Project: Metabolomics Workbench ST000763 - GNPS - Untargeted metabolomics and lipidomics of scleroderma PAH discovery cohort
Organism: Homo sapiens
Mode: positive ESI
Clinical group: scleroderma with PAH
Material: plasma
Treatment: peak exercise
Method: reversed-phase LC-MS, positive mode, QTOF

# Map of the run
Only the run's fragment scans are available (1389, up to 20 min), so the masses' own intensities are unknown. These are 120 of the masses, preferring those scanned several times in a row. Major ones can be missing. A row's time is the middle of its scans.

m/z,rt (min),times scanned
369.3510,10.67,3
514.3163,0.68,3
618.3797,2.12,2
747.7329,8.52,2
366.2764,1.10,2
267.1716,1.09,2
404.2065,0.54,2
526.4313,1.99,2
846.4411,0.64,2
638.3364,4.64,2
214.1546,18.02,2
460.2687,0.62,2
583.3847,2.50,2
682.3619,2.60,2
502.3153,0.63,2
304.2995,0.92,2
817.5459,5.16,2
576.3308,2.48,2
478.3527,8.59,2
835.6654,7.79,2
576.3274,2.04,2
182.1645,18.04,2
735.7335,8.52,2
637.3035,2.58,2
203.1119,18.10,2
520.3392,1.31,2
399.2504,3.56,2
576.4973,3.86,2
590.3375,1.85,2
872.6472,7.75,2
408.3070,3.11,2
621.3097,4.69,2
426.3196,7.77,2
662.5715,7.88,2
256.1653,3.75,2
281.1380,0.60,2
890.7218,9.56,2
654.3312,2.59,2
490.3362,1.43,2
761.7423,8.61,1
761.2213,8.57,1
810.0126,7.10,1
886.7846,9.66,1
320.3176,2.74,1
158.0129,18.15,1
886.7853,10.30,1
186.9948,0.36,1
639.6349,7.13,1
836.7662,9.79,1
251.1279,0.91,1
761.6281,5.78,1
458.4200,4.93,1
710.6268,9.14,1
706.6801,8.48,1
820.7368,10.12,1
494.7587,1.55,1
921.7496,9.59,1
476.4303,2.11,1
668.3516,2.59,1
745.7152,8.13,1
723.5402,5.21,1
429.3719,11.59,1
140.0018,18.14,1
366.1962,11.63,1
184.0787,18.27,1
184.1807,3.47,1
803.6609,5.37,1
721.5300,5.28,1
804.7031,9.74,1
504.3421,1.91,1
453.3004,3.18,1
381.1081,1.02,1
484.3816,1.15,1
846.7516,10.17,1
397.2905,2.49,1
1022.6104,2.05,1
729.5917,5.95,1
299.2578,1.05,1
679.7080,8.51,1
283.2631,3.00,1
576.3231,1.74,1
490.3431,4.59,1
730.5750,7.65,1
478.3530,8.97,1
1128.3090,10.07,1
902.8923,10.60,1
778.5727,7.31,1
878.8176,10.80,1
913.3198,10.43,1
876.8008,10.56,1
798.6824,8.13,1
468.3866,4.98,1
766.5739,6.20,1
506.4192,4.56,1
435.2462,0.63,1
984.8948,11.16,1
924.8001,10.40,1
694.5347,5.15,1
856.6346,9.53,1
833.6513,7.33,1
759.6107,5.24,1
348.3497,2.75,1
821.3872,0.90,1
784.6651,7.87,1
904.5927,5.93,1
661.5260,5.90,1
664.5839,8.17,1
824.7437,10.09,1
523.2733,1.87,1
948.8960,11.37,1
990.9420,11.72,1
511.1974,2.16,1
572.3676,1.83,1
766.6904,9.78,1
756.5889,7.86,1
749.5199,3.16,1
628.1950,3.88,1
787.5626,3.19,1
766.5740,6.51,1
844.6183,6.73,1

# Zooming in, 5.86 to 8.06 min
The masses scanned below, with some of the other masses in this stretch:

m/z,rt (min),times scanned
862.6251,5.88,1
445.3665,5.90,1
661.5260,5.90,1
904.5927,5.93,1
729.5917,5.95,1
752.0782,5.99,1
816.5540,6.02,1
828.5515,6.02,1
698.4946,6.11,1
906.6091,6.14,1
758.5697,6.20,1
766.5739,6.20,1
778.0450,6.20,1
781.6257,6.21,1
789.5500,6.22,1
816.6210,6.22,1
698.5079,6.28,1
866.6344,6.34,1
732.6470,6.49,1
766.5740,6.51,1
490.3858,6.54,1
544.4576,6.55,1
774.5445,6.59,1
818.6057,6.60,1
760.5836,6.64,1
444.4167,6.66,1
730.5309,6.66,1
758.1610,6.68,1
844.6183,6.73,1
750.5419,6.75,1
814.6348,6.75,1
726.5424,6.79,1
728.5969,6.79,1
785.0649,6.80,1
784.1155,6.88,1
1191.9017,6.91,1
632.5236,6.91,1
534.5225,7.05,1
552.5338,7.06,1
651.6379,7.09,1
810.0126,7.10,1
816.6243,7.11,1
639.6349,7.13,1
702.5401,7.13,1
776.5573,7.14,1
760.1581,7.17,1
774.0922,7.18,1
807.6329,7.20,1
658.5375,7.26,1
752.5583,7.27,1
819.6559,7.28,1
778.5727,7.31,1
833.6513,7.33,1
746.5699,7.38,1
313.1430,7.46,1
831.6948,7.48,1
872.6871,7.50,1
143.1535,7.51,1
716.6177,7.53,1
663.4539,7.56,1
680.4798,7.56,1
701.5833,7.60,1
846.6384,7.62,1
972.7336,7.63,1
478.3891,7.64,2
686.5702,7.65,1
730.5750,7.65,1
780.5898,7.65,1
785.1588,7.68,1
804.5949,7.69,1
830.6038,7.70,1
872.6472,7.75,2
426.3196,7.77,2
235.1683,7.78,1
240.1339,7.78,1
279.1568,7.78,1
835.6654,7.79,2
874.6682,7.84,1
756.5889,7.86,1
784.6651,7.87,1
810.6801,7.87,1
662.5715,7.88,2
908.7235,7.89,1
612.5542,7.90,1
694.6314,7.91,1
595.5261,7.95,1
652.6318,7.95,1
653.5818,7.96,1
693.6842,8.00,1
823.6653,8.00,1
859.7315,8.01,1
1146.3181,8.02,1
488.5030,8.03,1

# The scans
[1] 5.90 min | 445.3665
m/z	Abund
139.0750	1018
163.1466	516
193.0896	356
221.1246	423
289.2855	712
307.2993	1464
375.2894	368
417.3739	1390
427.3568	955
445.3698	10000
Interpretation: Ion formula C29H49O3+; adduct and structure open. Confidence 0.98.
Peak formulas, by exact mass:
  445.3698 C29H49O3+ precursor
  427.3568 C29H47O2+
  417.3739 C28H49O2+
  375.2894 C24H39O3+
  307.2993 C21H39O+
  139.0750 C8H11O2+

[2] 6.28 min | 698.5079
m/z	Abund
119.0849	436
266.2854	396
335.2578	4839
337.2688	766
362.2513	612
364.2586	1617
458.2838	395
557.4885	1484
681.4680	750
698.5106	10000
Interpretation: Ion formula C39H73NO7P+; adduct and structure open. Confidence 0.93. Likely class: Glycerophospholipids.
Peak formulas, by exact mass:
  698.5106 C39H73NO7P+ precursor
  335.2578 C21H35O3+
  266.2854 C18H36N+
  119.0849 C9H11+

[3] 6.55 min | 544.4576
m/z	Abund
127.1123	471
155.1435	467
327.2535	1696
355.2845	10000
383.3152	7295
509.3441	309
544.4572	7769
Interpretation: C31H62NO6+; most likely C31H58O6 as [M+NH4]+. No structure assigned. Confidence 0.99. Likely class: Glycerolipids.
Peak formulas, by exact mass:
  544.4572 C31H62NO6+ precursor
  383.3152 C23H43O4+
  355.2845 C21H39O4+
  327.2535 C19H35O4+
  155.1435 C10H19O+
  127.1123 C8H15O+

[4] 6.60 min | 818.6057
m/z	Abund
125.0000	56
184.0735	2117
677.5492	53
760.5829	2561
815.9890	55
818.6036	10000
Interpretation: [M+H]+ of PC O-40:7, C48H84NO7P (rule-based lipid annotation). Only the total of carbons and double bonds is known.
Peak formulas, by exact mass:
  818.6036 C48H85NO7P+ precursor
  184.0735 C5H15NO4P+

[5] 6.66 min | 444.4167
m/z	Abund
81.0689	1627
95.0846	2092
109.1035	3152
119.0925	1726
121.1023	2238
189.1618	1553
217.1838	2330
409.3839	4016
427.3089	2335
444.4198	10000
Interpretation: Fragments with one fitting formula: 121.1023 C9H13+.

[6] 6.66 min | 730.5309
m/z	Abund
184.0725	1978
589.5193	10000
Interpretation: Ion formula C40H77NO8P+; adduct and structure open. Confidence 0.98. Likely class: Glycerophospholipids.
Peak formulas, by exact mass:
  589.5193 C38H69O4+
  184.0725 C5H15NO4P+

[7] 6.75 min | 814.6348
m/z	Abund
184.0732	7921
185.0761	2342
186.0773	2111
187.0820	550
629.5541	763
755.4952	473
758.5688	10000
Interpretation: Lipid: PC 38:2 (C46H88NO8P, [M+H]+).
Peak formulas, by exact mass:
  758.5688 C42H81NO8P+
  184.0732 C5H15NO4P+

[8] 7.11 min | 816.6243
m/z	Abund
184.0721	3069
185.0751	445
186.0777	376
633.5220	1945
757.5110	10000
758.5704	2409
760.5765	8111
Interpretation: Best ion formula, uncertain: C47H88NNaO6P+. Another ion of the same compound would help confirm this.

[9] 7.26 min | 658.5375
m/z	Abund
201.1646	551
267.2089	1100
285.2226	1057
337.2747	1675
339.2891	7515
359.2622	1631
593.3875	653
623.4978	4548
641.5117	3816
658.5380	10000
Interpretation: Ion formula C41H72NO5+; adduct and structure open. Confidence 1.00. Likely class: Glycerolipids.
Peak formulas, by exact mass:
  658.5380 C41H72NO5+ precursor
  641.5117 C41H69O5+
  359.2622 C26H33N+•
  339.2891 C21H39O3+
  337.2747 C21H37O3+
  285.2226 C20H29O+
  201.1646 C15H21+

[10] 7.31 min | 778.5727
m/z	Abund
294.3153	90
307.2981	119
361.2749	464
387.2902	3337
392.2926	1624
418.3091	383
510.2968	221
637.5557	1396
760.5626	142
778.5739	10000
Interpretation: Tentatively the lipid PE O-40:6 (C45H80NO7P, [M+H]+). Confidence 0.55.
Peak formulas, by exact mass:
  778.5739 C45H81NO7P+ precursor
  760.5626 C45H79NO6P+
  637.5557 C43H73O3+
  510.2968 C27H45NO6P+
  392.2926 C20H43NO4P+
  387.2902 C25H39O3+
  361.2749 C23H37O3+

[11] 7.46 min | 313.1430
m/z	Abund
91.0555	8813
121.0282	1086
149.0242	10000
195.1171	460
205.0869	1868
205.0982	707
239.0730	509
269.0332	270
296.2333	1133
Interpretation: [M+H]+ of C19H20O4; probably Benzyl butyl phthalate, CCCCOC(=O)c1ccccc1C(=O)OCc1ccccc1 or a near isomer. Confidence 0.79. Likely class: Benzene and substituted derivatives. This scan alone may not settle the call.
Peak formulas, by exact mass:
  205.0869 C12H13O3+
  195.1171 C15H15+
  149.0242 C8H5O3+
  121.0282 C7H5O2+

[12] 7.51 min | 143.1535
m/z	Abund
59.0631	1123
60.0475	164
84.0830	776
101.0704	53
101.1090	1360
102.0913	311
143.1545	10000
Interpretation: Best ion formula, uncertain: C8H19N2+. The call may need more than this one scan.

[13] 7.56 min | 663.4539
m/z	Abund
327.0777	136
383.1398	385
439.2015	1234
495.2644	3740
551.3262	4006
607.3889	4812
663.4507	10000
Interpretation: [M+H]+ of Tris(2,4-di-tert-butylphenyl)phosphate (C42H63O4P); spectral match. CC(C)(C)c1ccc(OP(=O)(Oc2ccc(C(C)(C)C)cc2C(C)(C)C)Oc2ccc(C(C)(C)C)cc2C(C)(C)C)c(C(C)(C)C)c1. Class: Organic acids and derivatives > Organic phosphoric acids and derivatives.
Peak formulas, by exact mass:
  663.4507 C42H64O4P+ precursor
  607.3889 C38H56O4P+
  551.3262 C34H48O4P+
  495.2644 C30H40O4P+
  439.2015 C26H32O4P+
  383.1398 C22H24O4P+

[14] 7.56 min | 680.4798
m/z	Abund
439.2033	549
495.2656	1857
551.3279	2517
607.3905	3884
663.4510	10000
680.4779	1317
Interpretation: Elutes with scan 13, and the two masses fit one molecule, C42H63O4P, as [M+H]+ there and [M+NH4]+ here. Likely Tris(2,4-di-tert-butylphenyl)phosphate, CC(C)(C)c1ccc(OP(=O)(Oc2ccc(C(C)(C)C)cc2C(C)(C)C)Oc2ccc(C(C)(C)C)cc2C(C)(C)C)c(C(C)(C)C)c1 (C42H63O4P, [M+NH4]+). Confidence 0.73. Likely class: Organic phosphoric acids and derivatives.
Chance of each structure for C42H63O4P [M+NH4]+:
  Tris(2,4-di-tert-butylphenyl)phosphate, CC(C)(C)c1ccc(OP(=O)(Oc2ccc(C(C)(C)C)cc2C(C)(C)C)Oc2ccc(C(C)(C)C)cc2C(C)(C)C)c(C(C)(C)C)c1 (73%)
  tris(3,5-ditert-butylphenyl) phosphate, CC(C)(C)c1cc(OP(=O)(Oc2cc(C(C)(C)C)cc(C(C)(C)C)c2)Oc2cc(C(C)(C)C)cc(C(C)(C)C)c2)cc(C(C)(C)C)c1 (4%)
  something else (23%)
Peak formulas, by exact mass:
  680.4779 C42H67NO4P+ precursor
  663.4510 C42H64O4P+
  607.3905 C38H56O4P+
  551.3279 C34H48O4P+
  495.2656 C30H40O4P+
  439.2033 C26H32O4P+

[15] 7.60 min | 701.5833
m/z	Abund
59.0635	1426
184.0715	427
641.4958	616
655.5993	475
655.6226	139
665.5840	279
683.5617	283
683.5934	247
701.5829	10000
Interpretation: Best ion formula, uncertain: C43H77N2O5+. Another ion of the same compound would help confirm this.

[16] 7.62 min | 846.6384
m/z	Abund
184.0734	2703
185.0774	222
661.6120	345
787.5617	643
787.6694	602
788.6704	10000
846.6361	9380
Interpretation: Best ion formula, uncertain: C48H90NNaO7P+. This scan alone may not settle the call.

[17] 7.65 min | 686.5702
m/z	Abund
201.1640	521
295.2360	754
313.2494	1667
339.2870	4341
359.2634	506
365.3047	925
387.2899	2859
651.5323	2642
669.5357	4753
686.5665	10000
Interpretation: The ion is best explained as C43H76NO5+.
Peak formulas, by exact mass:
  686.5665 C43H76NO5+ precursor
  651.5323 C43H71O4+
  387.2899 C25H39O3+
  365.3047 C23H41O3+
  359.2634 C26H33N+•
  201.1640 C15H21+

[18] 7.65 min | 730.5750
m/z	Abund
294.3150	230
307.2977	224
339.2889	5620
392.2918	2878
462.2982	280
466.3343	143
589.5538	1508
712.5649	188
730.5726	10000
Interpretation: Tentatively the lipid PE O-36:2 (C41H80NO7P, [M+H]+). Confidence 0.55.
Peak formulas, by exact mass:
  730.5726 C41H81NO7P+ precursor
  589.5538 C39H73O3+
  462.2982 C23H45NO6P+
  392.2918 C20H43NO4P+
  339.2889 C21H39O3+
  294.3150 C20H40N+

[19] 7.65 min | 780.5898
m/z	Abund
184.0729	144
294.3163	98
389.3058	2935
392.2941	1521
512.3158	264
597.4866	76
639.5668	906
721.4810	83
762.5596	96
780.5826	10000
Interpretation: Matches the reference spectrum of PE O-40:5: C45H82NO7P, ion [M+H]+. Only the total of carbons and double bonds is known. (ether phosphatidylethanolamine).
Peak formulas, by exact mass:
  780.5826 C45H83NO7P+ precursor
  389.3058 C25H41O3+
  294.3163 C20H40N+
  184.0729 C5H15NO4P+

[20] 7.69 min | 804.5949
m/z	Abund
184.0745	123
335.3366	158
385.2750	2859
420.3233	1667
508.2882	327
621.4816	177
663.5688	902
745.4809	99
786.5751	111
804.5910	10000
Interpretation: Likely the lipid PE O-42:7 (C47H82NO7P, [M+H]+). Confidence 0.74.
Peak formulas, by exact mass:
  804.5910 C47H83NO7P+ precursor
  420.3233 C22H47NO4P+
  385.2750 C25H37O3+
  184.0745 C5H15NO4P+

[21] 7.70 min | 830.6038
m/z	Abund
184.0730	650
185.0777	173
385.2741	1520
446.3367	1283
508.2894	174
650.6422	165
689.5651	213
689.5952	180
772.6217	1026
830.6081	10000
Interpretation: Ion formula C49H85NO7P+; adduct and structure open.

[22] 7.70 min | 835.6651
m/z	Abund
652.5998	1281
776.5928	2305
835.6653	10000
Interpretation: [M+Na]+ of SM 42:2;O2, C47H93N2O6P. Confidence 0.95.
Peak formulas, by exact mass:
  835.6653 C47H93N2NaO6P+ precursor
  776.5928 C44H84NNaO6P+

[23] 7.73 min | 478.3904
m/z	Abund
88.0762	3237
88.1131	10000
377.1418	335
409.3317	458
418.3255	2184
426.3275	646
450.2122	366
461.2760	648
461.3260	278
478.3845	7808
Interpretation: Fragments with one fitting formula: 88.1131 C5H14N+, 88.0762 C4H10NO+. Ranked ion formulas (unconfirmed): C29H52NO4+ 0.18.

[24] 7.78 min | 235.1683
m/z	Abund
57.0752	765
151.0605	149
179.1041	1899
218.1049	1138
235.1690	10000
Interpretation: Best ion formula, uncertain: C15H23O2+. The call may need more than this one scan.

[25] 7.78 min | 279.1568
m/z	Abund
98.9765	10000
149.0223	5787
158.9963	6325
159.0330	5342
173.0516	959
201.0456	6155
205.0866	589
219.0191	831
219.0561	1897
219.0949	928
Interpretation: Reads as calcium adduct ion (CaC10H27N2O4+). Confidence 0.73.

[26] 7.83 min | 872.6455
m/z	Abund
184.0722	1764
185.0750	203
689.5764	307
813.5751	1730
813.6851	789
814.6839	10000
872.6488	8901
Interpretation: Ion formula C50H92NNaO7P+; adduct and structure open.

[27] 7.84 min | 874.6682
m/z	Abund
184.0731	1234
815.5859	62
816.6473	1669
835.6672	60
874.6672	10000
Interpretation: Best ion formula, uncertain: C52H93NO7P+.

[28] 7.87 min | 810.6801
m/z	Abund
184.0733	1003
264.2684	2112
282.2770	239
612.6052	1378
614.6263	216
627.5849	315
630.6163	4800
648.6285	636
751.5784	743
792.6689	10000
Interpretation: Tentatively the lipid HexCer 42:2;O2 (C48H91NO8, [M+H]+). Confidence 0.55.
Peak formulas, by exact mass:
  792.6689 C48H90NO7+
  648.6285 C42H82NO3+
  630.6163 C42H80NO2+
  264.2684 C18H34N+

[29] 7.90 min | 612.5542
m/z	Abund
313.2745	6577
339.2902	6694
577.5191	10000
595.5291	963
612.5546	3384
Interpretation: The fragments point to diacylglycerol: DG 16:0_18:1, C37H70O5, [M+NH4]+. Double-bond positions are not determined.
Peak formulas, by exact mass:
  612.5546 C37H74NO5+ precursor
  595.5291 C37H71O5+
  577.5191 C37H69O4+
  339.2902 C21H39O3+
  313.2745 C19H37O3+

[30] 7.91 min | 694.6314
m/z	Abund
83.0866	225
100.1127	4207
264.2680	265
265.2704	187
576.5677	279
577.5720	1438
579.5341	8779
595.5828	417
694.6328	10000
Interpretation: Best ion formula, uncertain: C43H84NO5+. Confidence 0.70.
Peak formulas, by exact mass:
  694.6328 C43H84NO5+ precursor
  595.5828 C42H75O+
  579.5341 C37H71O4+
  577.5720 C42H73+
  100.1127 C6H14N+

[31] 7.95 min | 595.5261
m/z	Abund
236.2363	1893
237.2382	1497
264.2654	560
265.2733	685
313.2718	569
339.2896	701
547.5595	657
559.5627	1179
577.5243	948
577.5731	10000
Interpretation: Comes out with scan 29, and the two masses fit one molecule, C37H70O5, as [M+NH4]+ there and [M+H]+ here. So this ion is probably C37H71O5+.

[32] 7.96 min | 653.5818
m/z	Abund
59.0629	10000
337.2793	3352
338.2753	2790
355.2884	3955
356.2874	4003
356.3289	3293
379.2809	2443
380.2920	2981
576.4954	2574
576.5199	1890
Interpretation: Best ion formula, uncertain: C39H77N2O5+. Another ion of the same compound would help confirm this.

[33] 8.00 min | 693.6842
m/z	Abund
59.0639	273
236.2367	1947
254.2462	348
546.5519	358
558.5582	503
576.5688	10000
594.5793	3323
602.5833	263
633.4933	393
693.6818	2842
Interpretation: Ranked ion formulas (unconfirmed): C44H89N2O3+ 0.48.

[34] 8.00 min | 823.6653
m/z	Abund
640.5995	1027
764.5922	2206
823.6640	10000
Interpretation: [M+Na]+ of SM 41:1;O2, C46H93N2O6P. Confidence 0.95.
Peak formulas, by exact mass:
  823.6640 C46H93N2NaO6P+ precursor
  764.5922 C43H84NNaO6P+
  640.5995 C41H79NNaO2+

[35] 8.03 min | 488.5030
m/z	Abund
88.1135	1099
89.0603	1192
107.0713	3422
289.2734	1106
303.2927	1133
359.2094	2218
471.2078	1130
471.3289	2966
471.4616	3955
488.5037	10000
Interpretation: Ion formula C30H66NO3+; adduct and structure open. This scan alone may not settle the call.

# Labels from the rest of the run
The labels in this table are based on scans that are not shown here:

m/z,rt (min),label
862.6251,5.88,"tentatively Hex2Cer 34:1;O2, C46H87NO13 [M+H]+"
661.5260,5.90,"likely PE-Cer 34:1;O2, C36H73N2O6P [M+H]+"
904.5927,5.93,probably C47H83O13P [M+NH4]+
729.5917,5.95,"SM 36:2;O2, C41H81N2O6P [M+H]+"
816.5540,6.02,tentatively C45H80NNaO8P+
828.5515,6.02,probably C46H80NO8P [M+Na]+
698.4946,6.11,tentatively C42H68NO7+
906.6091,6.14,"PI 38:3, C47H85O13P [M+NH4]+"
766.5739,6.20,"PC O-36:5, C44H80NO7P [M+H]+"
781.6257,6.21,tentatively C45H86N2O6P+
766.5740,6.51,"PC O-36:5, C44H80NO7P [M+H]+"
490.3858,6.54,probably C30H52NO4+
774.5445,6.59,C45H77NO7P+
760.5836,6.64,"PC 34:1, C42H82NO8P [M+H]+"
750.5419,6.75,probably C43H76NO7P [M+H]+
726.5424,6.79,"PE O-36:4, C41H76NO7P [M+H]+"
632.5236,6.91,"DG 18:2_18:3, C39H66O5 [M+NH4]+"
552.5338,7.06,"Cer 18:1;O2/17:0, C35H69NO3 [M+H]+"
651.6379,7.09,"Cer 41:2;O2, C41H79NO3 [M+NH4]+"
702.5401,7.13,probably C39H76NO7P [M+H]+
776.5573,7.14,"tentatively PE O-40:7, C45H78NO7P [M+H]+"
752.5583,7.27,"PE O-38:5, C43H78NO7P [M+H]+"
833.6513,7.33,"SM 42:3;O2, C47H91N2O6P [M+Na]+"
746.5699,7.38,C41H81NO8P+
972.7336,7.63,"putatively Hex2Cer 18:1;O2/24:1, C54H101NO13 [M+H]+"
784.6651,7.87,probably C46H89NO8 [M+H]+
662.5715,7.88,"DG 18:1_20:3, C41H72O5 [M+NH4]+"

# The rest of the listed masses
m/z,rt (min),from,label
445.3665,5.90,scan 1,C29H49O3+
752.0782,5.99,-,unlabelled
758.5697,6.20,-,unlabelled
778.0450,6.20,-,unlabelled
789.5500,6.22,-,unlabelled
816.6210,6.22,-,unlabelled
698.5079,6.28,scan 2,C39H73NO7P+
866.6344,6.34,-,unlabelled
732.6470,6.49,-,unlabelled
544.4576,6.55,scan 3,probably C31H58O6 [M+NH4]+
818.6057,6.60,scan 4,"PC O-40:7, C48H84NO7P [M+H]+"
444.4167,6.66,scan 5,unlabelled
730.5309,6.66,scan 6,C40H77NO8P+
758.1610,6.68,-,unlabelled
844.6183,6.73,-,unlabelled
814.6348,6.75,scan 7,"PC 38:2, C46H88NO8P [M+H]+"
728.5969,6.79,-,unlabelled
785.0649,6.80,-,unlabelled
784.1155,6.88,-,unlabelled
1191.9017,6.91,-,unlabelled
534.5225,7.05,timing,probably [M+H-H2O]+ of the molecule that gives 552.5338 (Cer 18:1;O2/17:0)
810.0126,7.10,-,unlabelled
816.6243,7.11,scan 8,tentatively C47H88NNaO6P+
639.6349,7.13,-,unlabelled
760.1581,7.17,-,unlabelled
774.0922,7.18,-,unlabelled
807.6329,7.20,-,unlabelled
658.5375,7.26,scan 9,C41H72NO5+
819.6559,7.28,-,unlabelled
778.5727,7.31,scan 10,"tentatively PE O-40:6, C45H80NO7P [M+H]+"
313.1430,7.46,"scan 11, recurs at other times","likely Benzyl butyl phthalate or an isomer, C19H20O4 [M+H]+, usually a lab contaminant (perhaps background, or a peak's tail)"
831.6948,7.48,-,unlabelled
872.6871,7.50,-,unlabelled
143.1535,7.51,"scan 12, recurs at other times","tentatively C8H19N2+ (perhaps background, or a peak's tail)"
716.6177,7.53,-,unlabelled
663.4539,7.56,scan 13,"putatively Tris(2,4-di-tert-butylphenyl)phosphate, C42H63O4P [M+H]+, usually a lab contaminant"
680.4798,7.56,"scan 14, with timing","probably [M+NH4]+ of the molecule that gives 663.4539 (putatively Tris(2,4-di-tert-butylphenyl)phosphate), usually a lab contaminant"
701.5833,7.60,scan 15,tentatively C43H77N2O5+
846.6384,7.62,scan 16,tentatively C48H90NNaO7P+
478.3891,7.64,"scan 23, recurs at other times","unlabelled (perhaps background, or a peak's tail)"
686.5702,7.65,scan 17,C43H76NO5+
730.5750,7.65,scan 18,"tentatively PE O-36:2, C41H80NO7P [M+H]+"
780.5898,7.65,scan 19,"putatively PE O-40:5, C45H82NO7P [M+H]+"
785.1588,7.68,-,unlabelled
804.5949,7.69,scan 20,"likely PE O-42:7, C47H82NO7P [M+H]+"
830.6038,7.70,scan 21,probably C49H85NO7P+
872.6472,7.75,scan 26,probably C50H92NNaO7P+
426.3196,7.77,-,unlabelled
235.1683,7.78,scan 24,tentatively C15H23O2+
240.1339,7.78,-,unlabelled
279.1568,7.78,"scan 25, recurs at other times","probably a calcium adduct ion (perhaps background, or a peak's tail)"
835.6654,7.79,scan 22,"SM 42:2;O2, C47H93N2O6P [M+Na]+"
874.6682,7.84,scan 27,tentatively C52H93NO7P+
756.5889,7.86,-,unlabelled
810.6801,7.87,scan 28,"tentatively HexCer 42:2;O2, C48H91NO8 [M+H]+"
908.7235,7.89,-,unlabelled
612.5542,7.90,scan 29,"DG 16:0_18:1, C37H70O5 [M+NH4]+"
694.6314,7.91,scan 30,tentatively C43H84NO5+
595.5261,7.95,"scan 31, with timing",probably [M+H]+ of the molecule that gives 612.5542 (DG 16:0_18:1)
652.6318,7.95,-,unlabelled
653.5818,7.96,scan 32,tentatively C39H77N2O5+
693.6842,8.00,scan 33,unlabelled
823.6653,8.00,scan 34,"SM 41:1;O2, C46H93N2O6P [M+Na]+"
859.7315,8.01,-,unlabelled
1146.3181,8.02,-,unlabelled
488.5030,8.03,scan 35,probably C30H66NO3+

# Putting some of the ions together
- At 7.06 min, 2 masses probably come from one molecule, Cer 18:1;O2/17:0 (C35H69NO3): 552.5338 [M+H]+ and 534.5225 [M+H-H2O]+.
- At 7.56 min, 2 masses probably come from one molecule, putatively Tris(2,4-di-tert-butylphenyl)phosphate (C42H63O4P), usually a lab contaminant: 663.4539 [M+H]+ and 680.4798 [M+NH4]+.
- At 7.90 min, 2 masses probably come from one molecule, DG 16:0_18:1 (C37H70O5): 612.5542 [M+NH4]+ and 595.5261 [M+H]+.